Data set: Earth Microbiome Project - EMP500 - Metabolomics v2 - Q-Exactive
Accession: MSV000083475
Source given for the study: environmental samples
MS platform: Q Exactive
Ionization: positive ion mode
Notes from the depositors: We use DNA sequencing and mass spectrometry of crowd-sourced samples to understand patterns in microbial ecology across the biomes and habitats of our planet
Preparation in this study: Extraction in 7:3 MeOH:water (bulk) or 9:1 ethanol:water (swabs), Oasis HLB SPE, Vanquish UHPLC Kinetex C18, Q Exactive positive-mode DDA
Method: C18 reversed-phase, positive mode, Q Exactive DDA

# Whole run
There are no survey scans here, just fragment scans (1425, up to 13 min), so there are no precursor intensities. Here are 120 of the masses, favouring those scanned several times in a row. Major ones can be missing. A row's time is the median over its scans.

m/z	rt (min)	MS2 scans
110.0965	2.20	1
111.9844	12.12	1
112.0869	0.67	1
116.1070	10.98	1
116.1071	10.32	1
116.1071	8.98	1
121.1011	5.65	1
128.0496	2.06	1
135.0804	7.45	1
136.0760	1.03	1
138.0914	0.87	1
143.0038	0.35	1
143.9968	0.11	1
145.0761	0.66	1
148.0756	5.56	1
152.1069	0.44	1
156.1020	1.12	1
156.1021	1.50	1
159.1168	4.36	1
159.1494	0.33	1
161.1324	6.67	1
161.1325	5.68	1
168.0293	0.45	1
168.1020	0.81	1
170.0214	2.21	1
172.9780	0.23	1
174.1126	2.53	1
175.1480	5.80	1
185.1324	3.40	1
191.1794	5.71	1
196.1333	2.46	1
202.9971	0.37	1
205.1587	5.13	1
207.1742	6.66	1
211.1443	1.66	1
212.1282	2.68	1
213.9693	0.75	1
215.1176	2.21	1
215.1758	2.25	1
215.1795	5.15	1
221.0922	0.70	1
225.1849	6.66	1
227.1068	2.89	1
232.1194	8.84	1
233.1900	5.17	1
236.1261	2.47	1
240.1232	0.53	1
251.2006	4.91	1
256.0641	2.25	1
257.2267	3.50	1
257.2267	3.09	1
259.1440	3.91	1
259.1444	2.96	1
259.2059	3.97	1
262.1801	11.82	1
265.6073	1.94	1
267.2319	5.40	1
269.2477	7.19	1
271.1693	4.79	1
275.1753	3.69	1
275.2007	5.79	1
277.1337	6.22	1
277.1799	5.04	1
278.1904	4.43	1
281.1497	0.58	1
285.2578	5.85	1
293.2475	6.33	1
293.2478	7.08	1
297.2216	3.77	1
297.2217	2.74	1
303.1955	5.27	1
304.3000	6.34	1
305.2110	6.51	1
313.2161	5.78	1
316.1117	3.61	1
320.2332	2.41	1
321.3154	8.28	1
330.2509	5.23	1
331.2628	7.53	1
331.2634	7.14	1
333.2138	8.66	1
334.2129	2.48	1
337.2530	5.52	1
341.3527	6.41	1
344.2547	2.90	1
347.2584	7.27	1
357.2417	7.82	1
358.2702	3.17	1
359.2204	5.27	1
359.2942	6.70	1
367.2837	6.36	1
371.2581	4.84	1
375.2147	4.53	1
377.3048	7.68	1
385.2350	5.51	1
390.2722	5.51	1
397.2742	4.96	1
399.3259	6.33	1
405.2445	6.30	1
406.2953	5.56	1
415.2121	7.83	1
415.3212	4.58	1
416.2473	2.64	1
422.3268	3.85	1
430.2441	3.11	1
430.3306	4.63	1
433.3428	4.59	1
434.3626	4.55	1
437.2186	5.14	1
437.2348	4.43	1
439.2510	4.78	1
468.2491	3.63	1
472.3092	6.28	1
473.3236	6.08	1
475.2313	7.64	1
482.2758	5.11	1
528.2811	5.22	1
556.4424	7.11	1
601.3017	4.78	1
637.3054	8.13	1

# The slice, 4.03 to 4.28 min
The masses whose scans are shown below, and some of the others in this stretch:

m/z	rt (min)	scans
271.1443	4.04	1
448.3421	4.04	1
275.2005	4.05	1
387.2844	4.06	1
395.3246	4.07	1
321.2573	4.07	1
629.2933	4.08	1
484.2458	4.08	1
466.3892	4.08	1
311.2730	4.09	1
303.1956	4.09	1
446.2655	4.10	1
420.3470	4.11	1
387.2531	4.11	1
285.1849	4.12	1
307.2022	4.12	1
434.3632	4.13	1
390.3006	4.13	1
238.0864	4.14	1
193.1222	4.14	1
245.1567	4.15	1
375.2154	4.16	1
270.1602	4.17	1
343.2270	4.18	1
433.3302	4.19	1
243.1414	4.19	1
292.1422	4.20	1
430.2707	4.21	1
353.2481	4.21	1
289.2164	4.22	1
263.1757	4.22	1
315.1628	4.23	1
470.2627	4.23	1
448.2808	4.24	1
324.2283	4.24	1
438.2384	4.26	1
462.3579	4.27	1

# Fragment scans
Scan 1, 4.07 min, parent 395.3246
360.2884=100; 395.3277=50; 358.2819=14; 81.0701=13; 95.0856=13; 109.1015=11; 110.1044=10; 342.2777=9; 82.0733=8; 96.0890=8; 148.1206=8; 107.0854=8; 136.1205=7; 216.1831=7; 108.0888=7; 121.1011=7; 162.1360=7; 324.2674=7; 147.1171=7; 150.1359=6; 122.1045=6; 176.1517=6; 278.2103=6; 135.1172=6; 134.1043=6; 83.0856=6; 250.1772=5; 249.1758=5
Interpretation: Best ion formula, uncertain: C23H43N2O3+.

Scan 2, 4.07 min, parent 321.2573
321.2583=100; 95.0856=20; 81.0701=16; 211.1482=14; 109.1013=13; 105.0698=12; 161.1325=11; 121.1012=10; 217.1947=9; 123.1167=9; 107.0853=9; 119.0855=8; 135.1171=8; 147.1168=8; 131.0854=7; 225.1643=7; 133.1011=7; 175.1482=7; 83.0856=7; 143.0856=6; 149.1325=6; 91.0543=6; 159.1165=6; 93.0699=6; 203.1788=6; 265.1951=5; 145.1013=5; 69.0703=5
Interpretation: Best ion formula, uncertain: C24H33+.
Peak formulas, by exact mass: 321.2583 C24H33+ precursor | 265.1951 C20H25+ (C4H8 lost) | 225.1643 C17H21+ (C7H12 lost) | 217.1947 C16H25+ | 211.1482 C16H19+ | 203.1788 C15H23+ | 175.1482 C13H19+ | 161.1325 C12H17+ | 159.1165 C12H15+ | 149.1325 C11H17+ | 143.0856 C11H11+ | 131.0854 C10H11+ | 123.1167 C9H15+ | 119.0855 C9H11+ | 109.1013 C8H13+ | 107.0853 C8H11+ | 105.0698 C8H9+ | 95.0856 C7H11+ | 93.0699 C7H9+ | 91.0543 C7H7+ | 83.0856 C6H11+ | 81.0701 C6H9+ | 69.0703 C5H9+

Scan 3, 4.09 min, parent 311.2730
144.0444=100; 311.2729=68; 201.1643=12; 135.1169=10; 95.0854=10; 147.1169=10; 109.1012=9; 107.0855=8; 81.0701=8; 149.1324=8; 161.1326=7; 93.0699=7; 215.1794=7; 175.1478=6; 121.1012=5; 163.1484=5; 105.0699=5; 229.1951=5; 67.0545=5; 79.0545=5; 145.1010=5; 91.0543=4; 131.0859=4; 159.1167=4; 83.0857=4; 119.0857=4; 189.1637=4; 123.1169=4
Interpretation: By mass alone: 163.1484 C12H19+, 161.1326 C12H17+, 149.1324 C11H17+, 109.1012 C8H13+, 107.0855 C8H11+, 105.0699 C8H9+, 95.0854 C7H11+, 93.0699 C7H9+, 81.0701 C6H9+.

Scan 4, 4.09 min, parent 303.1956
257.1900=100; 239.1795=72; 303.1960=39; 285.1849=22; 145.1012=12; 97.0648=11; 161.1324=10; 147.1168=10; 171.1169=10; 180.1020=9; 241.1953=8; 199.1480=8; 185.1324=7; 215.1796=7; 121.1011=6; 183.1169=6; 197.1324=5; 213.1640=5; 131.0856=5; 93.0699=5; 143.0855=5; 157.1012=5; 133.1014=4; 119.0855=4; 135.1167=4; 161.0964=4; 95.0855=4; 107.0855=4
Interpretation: Composition C19H27O3+; not identified further.
Peak formulas, by exact mass: 303.1960 C19H27O3+ precursor | 285.1849 C19H25O2+ (H2O lost) | 257.1900 C18H25O+ (CH2O2 lost) | 241.1953 C18H25+ (CH2O3 lost) | 239.1795 C18H23+ (CH2O2 + H2O lost) | 215.1796 C16H23+ (C3H4O3 lost) | 213.1640 C16H21+ (C3H6O3 lost) | 199.1480 C15H19+ | 197.1324 C15H17+ | 185.1324 C14H17+ | 183.1169 C14H15+ | 171.1169 C13H15+ | 161.1324 C12H17+ | 161.0964 C11H13O+ | 157.1012 C12H13+ | 143.0855 C11H11+ | 131.0856 C10H11+ | 119.0855 C9H11+ | 107.0855 C8H11+ | 97.0648 C6H9O+ | 95.0855 C7H11+ | 93.0699 C7H9+

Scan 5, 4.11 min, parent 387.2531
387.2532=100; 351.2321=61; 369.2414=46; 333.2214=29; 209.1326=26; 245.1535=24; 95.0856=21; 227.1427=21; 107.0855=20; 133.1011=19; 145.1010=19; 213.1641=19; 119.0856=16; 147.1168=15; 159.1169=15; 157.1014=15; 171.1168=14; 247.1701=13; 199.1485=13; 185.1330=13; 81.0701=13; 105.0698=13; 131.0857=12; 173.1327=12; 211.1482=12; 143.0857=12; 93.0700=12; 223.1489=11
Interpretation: Composition C24H35O4+; not identified further. Class: Steroids and steroid derivatives.
Peak formulas, by exact mass: 387.2532 C24H35O4+ precursor | 351.2321 C24H31O2+ (2 H2O lost) | 333.2214 C24H29O+ (3 H2O lost) | 247.1701 C16H23O2+ | 245.1535 C16H21O2+ | 227.1427 C16H19O+ | 223.1489 C17H19+ | 213.1641 C16H21+ | 211.1482 C16H19+ | 209.1326 C16H17+ | 199.1485 C15H19+ | 185.1330 C14H17+ | 173.1327 C13H17+ | 171.1168 C13H15+ | 159.1169 C12H15+ | 157.1014 C12H13+ | 143.0857 C11H11+ | 131.0857 C10H11+ | 119.0856 C9H11+ | 107.0855 C8H11+ | 105.0698 C8H9+ | 95.0856 C7H11+ | 93.0700 C7H9+ | 81.0701 C6H9+

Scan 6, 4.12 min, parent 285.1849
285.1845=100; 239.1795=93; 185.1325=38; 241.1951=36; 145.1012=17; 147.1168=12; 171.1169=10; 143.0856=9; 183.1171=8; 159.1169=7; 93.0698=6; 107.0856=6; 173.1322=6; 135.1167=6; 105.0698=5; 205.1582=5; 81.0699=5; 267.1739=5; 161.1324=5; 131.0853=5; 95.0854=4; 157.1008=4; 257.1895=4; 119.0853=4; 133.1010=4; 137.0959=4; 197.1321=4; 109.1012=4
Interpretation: Composition C19H25O2+; not identified further.
Peak formulas, by exact mass: 285.1845 C19H25O2+ precursor | 267.1739 C19H23O+ (H2O lost) | 257.1895 C18H25O+ (CO lost) | 241.1951 C18H25+ (CO2 lost) | 239.1795 C18H23+ (CH2O2 lost) | 205.1582 C14H21O+ (C5H4O lost) | 197.1321 C15H17+ (C4H8O2 lost) | 185.1325 C14H17+ | 183.1171 C14H15+ | 173.1322 C13H17+ | 171.1169 C13H15+ | 161.1324 C12H17+ | 159.1169 C12H15+ | 157.1008 C12H13+ | 143.0856 C11H11+ | 137.0959 C9H13O+ | 131.0853 C10H11+ | 119.0853 C9H11+ | 107.0856 C8H11+ | 105.0698 C8H9+ | 95.0854 C7H11+ | 93.0698 C7H9+ | 81.0699 C6H9+

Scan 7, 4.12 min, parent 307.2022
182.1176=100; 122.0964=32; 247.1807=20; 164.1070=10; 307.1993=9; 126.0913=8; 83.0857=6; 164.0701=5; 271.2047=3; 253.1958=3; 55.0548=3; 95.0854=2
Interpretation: Best ion formula, uncertain: C17H27N2O3+.
Peak formulas, by exact mass: 307.1993 C17H27N2O3+ precursor | 247.1807 C15H23N2O+ (C2H4O2 lost) | 182.1176 C10H16NO2+ | 164.1070 C10H14NO+ | 164.0701 C9H10NO2+ | 126.0913 C7H12NO+ | 122.0964 C8H12N+ | 83.0857 C6H11+

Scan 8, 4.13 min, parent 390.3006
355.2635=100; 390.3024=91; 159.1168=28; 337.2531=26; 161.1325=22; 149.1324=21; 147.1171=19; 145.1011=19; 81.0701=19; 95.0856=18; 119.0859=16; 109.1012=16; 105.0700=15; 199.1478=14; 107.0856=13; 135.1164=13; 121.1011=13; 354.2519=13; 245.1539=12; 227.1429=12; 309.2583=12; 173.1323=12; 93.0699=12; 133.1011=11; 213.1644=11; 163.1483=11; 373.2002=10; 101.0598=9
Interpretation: Composition C24H40NO3+; not identified further.
Peak formulas, by exact mass: 390.3024 C24H40NO3+ precursor | 355.2635 C24H35O2+ (H2O + NH3 lost) | 337.2531 C24H33O+ (2 H2O + NH3 lost) | 309.2583 C23H33+ | 245.1539 C16H21O2+ | 213.1644 C16H21+ | 199.1478 C15H19+ | 173.1323 C13H17+ | 163.1483 C12H19+ | 161.1325 C12H17+ | 159.1168 C12H15+ | 149.1324 C11H17+ | 119.0859 C9H11+ | 109.1012 C8H13+ | 107.0856 C8H11+ | 105.0700 C8H9+ | 101.0598 C5H9O2+ | 95.0856 C7H11+ | 93.0699 C7H9+ | 81.0701 C6H9+

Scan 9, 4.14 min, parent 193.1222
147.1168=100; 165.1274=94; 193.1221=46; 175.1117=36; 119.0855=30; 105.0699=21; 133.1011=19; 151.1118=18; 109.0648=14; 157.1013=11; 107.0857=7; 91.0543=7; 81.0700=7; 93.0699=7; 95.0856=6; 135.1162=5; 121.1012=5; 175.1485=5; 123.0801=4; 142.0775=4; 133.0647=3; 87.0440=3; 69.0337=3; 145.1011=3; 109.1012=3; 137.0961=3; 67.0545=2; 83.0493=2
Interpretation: Composition C12H17O2+; not identified further. Possibly formed in the source.
Peak formulas, by exact mass: 193.1221 C12H17O2+ precursor | 175.1117 C12H15O+ (H2O lost) | 165.1274 C11H17O+ (CO lost) | 157.1013 C12H13+ (2 H2O lost) | 151.1118 C10H15O+ (C2H2O lost) | 123.0801 C8H11O+ (C4H6O lost) | 119.0855 C9H11+ (C3H6O2 lost) | 109.0648 C7H9O+ (C5H8O lost) | 107.0857 C8H11+ (C4H6O2 lost) | 105.0699 C8H9+ (C4H8O2 lost) | 95.0856 C7H11+ (C5H6O2 lost) | 93.0699 C7H9+ | 91.0543 C7H7+ | 81.0700 C6H9+

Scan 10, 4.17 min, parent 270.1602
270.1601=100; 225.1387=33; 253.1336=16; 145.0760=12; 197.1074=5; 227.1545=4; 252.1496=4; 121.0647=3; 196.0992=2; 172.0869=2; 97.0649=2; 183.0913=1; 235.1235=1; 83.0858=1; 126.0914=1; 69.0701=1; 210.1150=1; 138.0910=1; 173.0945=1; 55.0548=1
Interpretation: C16H20N3O+; most likely C16H19N3O as [M+H]+. No structure assigned.
Peak formulas, by exact mass: 270.1601 C16H20N3O+ precursor | 253.1336 C16H17N2O+ (NH3 lost) | 252.1496 C16H18N3+ (H2O lost) | 227.1545 C15H19N2+ (HNCO lost) | 225.1387 C15H17N2+ (CH3NO lost) | 197.1074 C13H13N2+ (C3H7NO lost) | 183.0913 C12H11N2+ (C4H9NO lost) | 172.0869 C10H10N3+ (C6H10O lost) | 145.0760 C9H9N2+ | 121.0647 C8H9O+ | 97.0649 C6H9O+

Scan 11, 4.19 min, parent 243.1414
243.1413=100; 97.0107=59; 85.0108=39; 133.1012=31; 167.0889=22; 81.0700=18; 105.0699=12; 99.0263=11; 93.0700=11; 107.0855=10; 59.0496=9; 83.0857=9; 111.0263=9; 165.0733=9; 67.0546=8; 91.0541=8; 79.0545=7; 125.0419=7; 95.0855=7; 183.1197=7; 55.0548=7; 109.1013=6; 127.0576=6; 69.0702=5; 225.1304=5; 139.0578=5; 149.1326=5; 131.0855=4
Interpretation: Best ion formula, uncertain: C13H23O2S+.
Peak formulas, by exact mass: 243.1413 C13H23O2S+ precursor | 225.1304 C13H21OS+ (H2O lost) | 183.1197 C11H19S+ (C2H4O2 lost) | 167.0889 C10H15S+ (C3H8O2 lost) | 165.0733 C10H13S+ | 149.1326 C11H17+ (C2H6O2S lost) | 139.0578 C8H11S+ | 131.0855 C10H11+ | 127.0576 C7H11S+ | 125.0419 C7H9S+ | 111.0263 C6H7S+ | 109.1013 C8H13+ | 107.0855 C8H11+ | 105.0699 C8H9+ | 99.0263 C5H7S+ | 97.0107 C5H5S+ | 95.0855 C7H11+ | 93.0700 C7H9+ | 91.0541 C7H7+ | 85.0108 C4H5S+ | 83.0857 C6H11+ | 81.0700 C6H9+ | 79.0545 C6H7+ | 69.0702 C5H9+ | 67.0546 C5H7+ | 59.0496 C3H7O+ | 55.0548 C4H7+

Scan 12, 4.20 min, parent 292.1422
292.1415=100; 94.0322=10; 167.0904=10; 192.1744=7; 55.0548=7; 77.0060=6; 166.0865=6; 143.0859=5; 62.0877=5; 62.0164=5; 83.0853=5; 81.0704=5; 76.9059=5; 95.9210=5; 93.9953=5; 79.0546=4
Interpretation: Elutes with scan 10, and the two masses fit one molecule, C16H19N3O, as [M+H]+ there and [M+Na]+ here. That would make the ion C16H19N3NaO+.

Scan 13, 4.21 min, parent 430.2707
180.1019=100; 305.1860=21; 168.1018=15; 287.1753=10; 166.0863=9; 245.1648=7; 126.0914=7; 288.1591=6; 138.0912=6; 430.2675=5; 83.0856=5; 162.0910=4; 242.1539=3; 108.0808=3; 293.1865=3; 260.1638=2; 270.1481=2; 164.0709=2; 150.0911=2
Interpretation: Composition C24H36N3O4+; not identified further.
Peak formulas, by exact mass: 430.2675 C24H36N3O4+ precursor | 305.1860 C17H25N2O3+ | 288.1591 C17H22NO3+ | 287.1753 C17H23N2O2+ | 245.1648 C15H21N2O+ | 180.1019 C10H14NO2+ | 168.1018 C9H14NO2+ | 166.0863 C9H12NO2+ | 162.0910 C10H12NO+ | 138.0912 C8H12NO+ | 126.0914 C7H12NO+ | 83.0856 C6H11+

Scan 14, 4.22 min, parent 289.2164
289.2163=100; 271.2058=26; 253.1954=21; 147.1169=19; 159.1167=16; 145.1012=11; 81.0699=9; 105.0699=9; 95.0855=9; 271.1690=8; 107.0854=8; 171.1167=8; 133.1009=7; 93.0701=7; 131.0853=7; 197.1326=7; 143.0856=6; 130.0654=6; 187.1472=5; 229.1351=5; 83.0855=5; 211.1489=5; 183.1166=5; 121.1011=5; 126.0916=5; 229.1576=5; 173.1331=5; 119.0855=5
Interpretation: Composition C19H29O2+; not identified further. Class: Steroids and steroid derivatives.
Peak formulas, by exact mass: 289.2163 C19H29O2+ precursor | 271.2058 C19H27O+ (H2O lost) | 253.1954 C19H25+ (2 H2O lost) | 211.1489 C16H19+ | 187.1472 C14H19+ | 173.1331 C13H17+ | 171.1167 C13H15+ | 159.1167 C12H15+ | 143.0856 C11H11+ | 131.0853 C10H11+ | 119.0855 C9H11+ | 107.0854 C8H11+ | 105.0699 C8H9+ | 95.0855 C7H11+ | 93.0701 C7H9+ | 83.0855 C6H11+ | 81.0699 C6H9+

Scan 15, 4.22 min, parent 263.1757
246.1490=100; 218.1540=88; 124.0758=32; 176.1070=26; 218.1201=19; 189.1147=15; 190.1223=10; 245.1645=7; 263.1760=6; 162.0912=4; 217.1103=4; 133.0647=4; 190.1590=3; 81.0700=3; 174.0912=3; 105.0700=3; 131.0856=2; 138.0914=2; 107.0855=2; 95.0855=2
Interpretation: Composition C15H23N2O2+; not identified further.
Peak formulas, by exact mass: 263.1760 C15H23N2O2+ precursor | 246.1490 C15H20NO2+ (NH3 lost) | 245.1645 C15H21N2O+ (H2O lost) | 218.1540 C14H20NO+ (CH3NO lost) | 190.1223 C12H16NO+ (C3H7NO lost) | 189.1147 C12H15NO+• | 176.1070 C11H14NO+ (C4H9NO lost) | 162.0912 C10H12NO+ | 133.0647 C9H9O+ | 124.0758 C7H10NO+

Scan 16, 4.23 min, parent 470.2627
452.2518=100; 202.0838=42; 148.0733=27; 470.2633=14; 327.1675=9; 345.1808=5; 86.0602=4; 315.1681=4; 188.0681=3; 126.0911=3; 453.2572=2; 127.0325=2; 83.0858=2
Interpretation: Precursor loses H2O to 452.2518. Tentative formulas, best first: C24H37N3NaO5+, score 0.52. If right, neutral C24H37N3O5, [M+Na]+. If C24H37N3NaO5+: peaks explained: 452.2518 C24H35N3NaO4+, 345.1808 C19H25N2O4+, 327.1675 C17H24N2NaO3+, 202.0838 C10H13NNaO2+, 148.0733 C7H11NNaO+.

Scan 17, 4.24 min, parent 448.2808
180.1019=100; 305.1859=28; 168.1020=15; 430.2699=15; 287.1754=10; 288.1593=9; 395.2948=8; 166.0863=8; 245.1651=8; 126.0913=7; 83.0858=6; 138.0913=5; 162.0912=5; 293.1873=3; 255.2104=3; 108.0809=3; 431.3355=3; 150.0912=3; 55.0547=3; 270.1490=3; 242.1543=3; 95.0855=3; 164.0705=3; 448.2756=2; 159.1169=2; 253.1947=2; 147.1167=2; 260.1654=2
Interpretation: Best ion formula, uncertain: C24H38N3O5+.
Peak formulas, by exact mass: 448.2756 C24H38N3O5+ precursor | 430.2699 C24H36N3O4+ (H2O lost) | 305.1859 C17H25N2O3+ | 288.1593 C17H22NO3+ | 287.1754 C17H23N2O2+ | 245.1651 C15H21N2O+ | 180.1019 C10H14NO2+ | 168.1020 C9H14NO2+ | 166.0863 C9H12NO2+ | 162.0912 C10H12NO+ | 138.0913 C8H12NO+ | 126.0913 C7H12NO+ | 83.0858 C6H11+

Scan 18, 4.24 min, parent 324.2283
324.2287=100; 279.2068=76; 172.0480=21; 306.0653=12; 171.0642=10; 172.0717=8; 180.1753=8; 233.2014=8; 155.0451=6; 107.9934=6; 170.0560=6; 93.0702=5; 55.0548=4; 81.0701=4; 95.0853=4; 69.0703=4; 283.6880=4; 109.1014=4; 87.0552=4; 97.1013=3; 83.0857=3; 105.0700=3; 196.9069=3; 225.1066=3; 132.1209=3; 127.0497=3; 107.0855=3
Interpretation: Best ion formula, uncertain: C17H30N3O3+. This ion alone may not settle the call.
Peak formulas, by exact mass: 324.2287 C17H30N3O3+ precursor | 279.2068 C16H27N2O2+ (CH3NO lost) | 233.2014 C15H25N2+ (C2H5NO3 lost) | 180.1753 C12H22N+ | 172.0717 C6H10N3O3+ | 171.0642 C6H9N3O3+• | 170.0560 C6H8N3O3+ | 155.0451 C6H7N2O3+ | 109.1014 C8H13+ | 105.0700 C8H9+ | 97.1013 C7H13+ | 95.0853 C7H11+ | 93.0702 C7H9+ | 87.0552 C3H7N2O+ | 83.0857 C6H11+ | 81.0701 C6H9+ | 69.0703 C5H9+ | 55.0548 C4H7+

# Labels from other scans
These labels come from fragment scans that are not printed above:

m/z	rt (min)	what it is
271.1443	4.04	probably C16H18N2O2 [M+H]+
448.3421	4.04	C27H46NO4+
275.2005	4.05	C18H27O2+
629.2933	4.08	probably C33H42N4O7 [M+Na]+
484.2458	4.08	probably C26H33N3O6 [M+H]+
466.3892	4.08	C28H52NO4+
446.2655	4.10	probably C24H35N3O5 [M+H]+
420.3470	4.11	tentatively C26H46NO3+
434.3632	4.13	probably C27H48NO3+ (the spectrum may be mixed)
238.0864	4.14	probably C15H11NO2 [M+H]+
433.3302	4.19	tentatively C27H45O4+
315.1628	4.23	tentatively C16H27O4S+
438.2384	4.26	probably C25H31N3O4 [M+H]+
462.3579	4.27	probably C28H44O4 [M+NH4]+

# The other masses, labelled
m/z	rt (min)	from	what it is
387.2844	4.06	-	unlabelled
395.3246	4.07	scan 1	tentatively C23H43N2O3+
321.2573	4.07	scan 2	tentatively C24H33+
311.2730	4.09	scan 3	unlabelled
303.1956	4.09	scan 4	C19H27O3+
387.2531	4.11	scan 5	C24H35O4+
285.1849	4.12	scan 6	C19H25O2+
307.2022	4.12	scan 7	tentatively C17H27N2O3+
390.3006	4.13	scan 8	C24H40NO3+
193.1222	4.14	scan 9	C12H17O2+
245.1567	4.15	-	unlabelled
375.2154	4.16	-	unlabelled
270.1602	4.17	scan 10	probably C16H19N3O [M+H]+
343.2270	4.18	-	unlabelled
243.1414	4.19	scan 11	tentatively C13H23O2S+
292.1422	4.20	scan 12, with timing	probably [M+Na]+ of the molecule that gives 270.1602 (C16H19N3O)
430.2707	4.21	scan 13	C24H36N3O4+
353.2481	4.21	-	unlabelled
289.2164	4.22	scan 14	C19H29O2+
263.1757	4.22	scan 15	C15H23N2O2+
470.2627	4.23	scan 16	unlabelled
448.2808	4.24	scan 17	tentatively C24H38N3O5+
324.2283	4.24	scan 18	tentatively C17H30N3O3+

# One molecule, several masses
- At 4.17 min, 2 masses probably come from one molecule, C16H19N3O: 270.1602 [M+H]+ and 292.1422 [M+Na]+.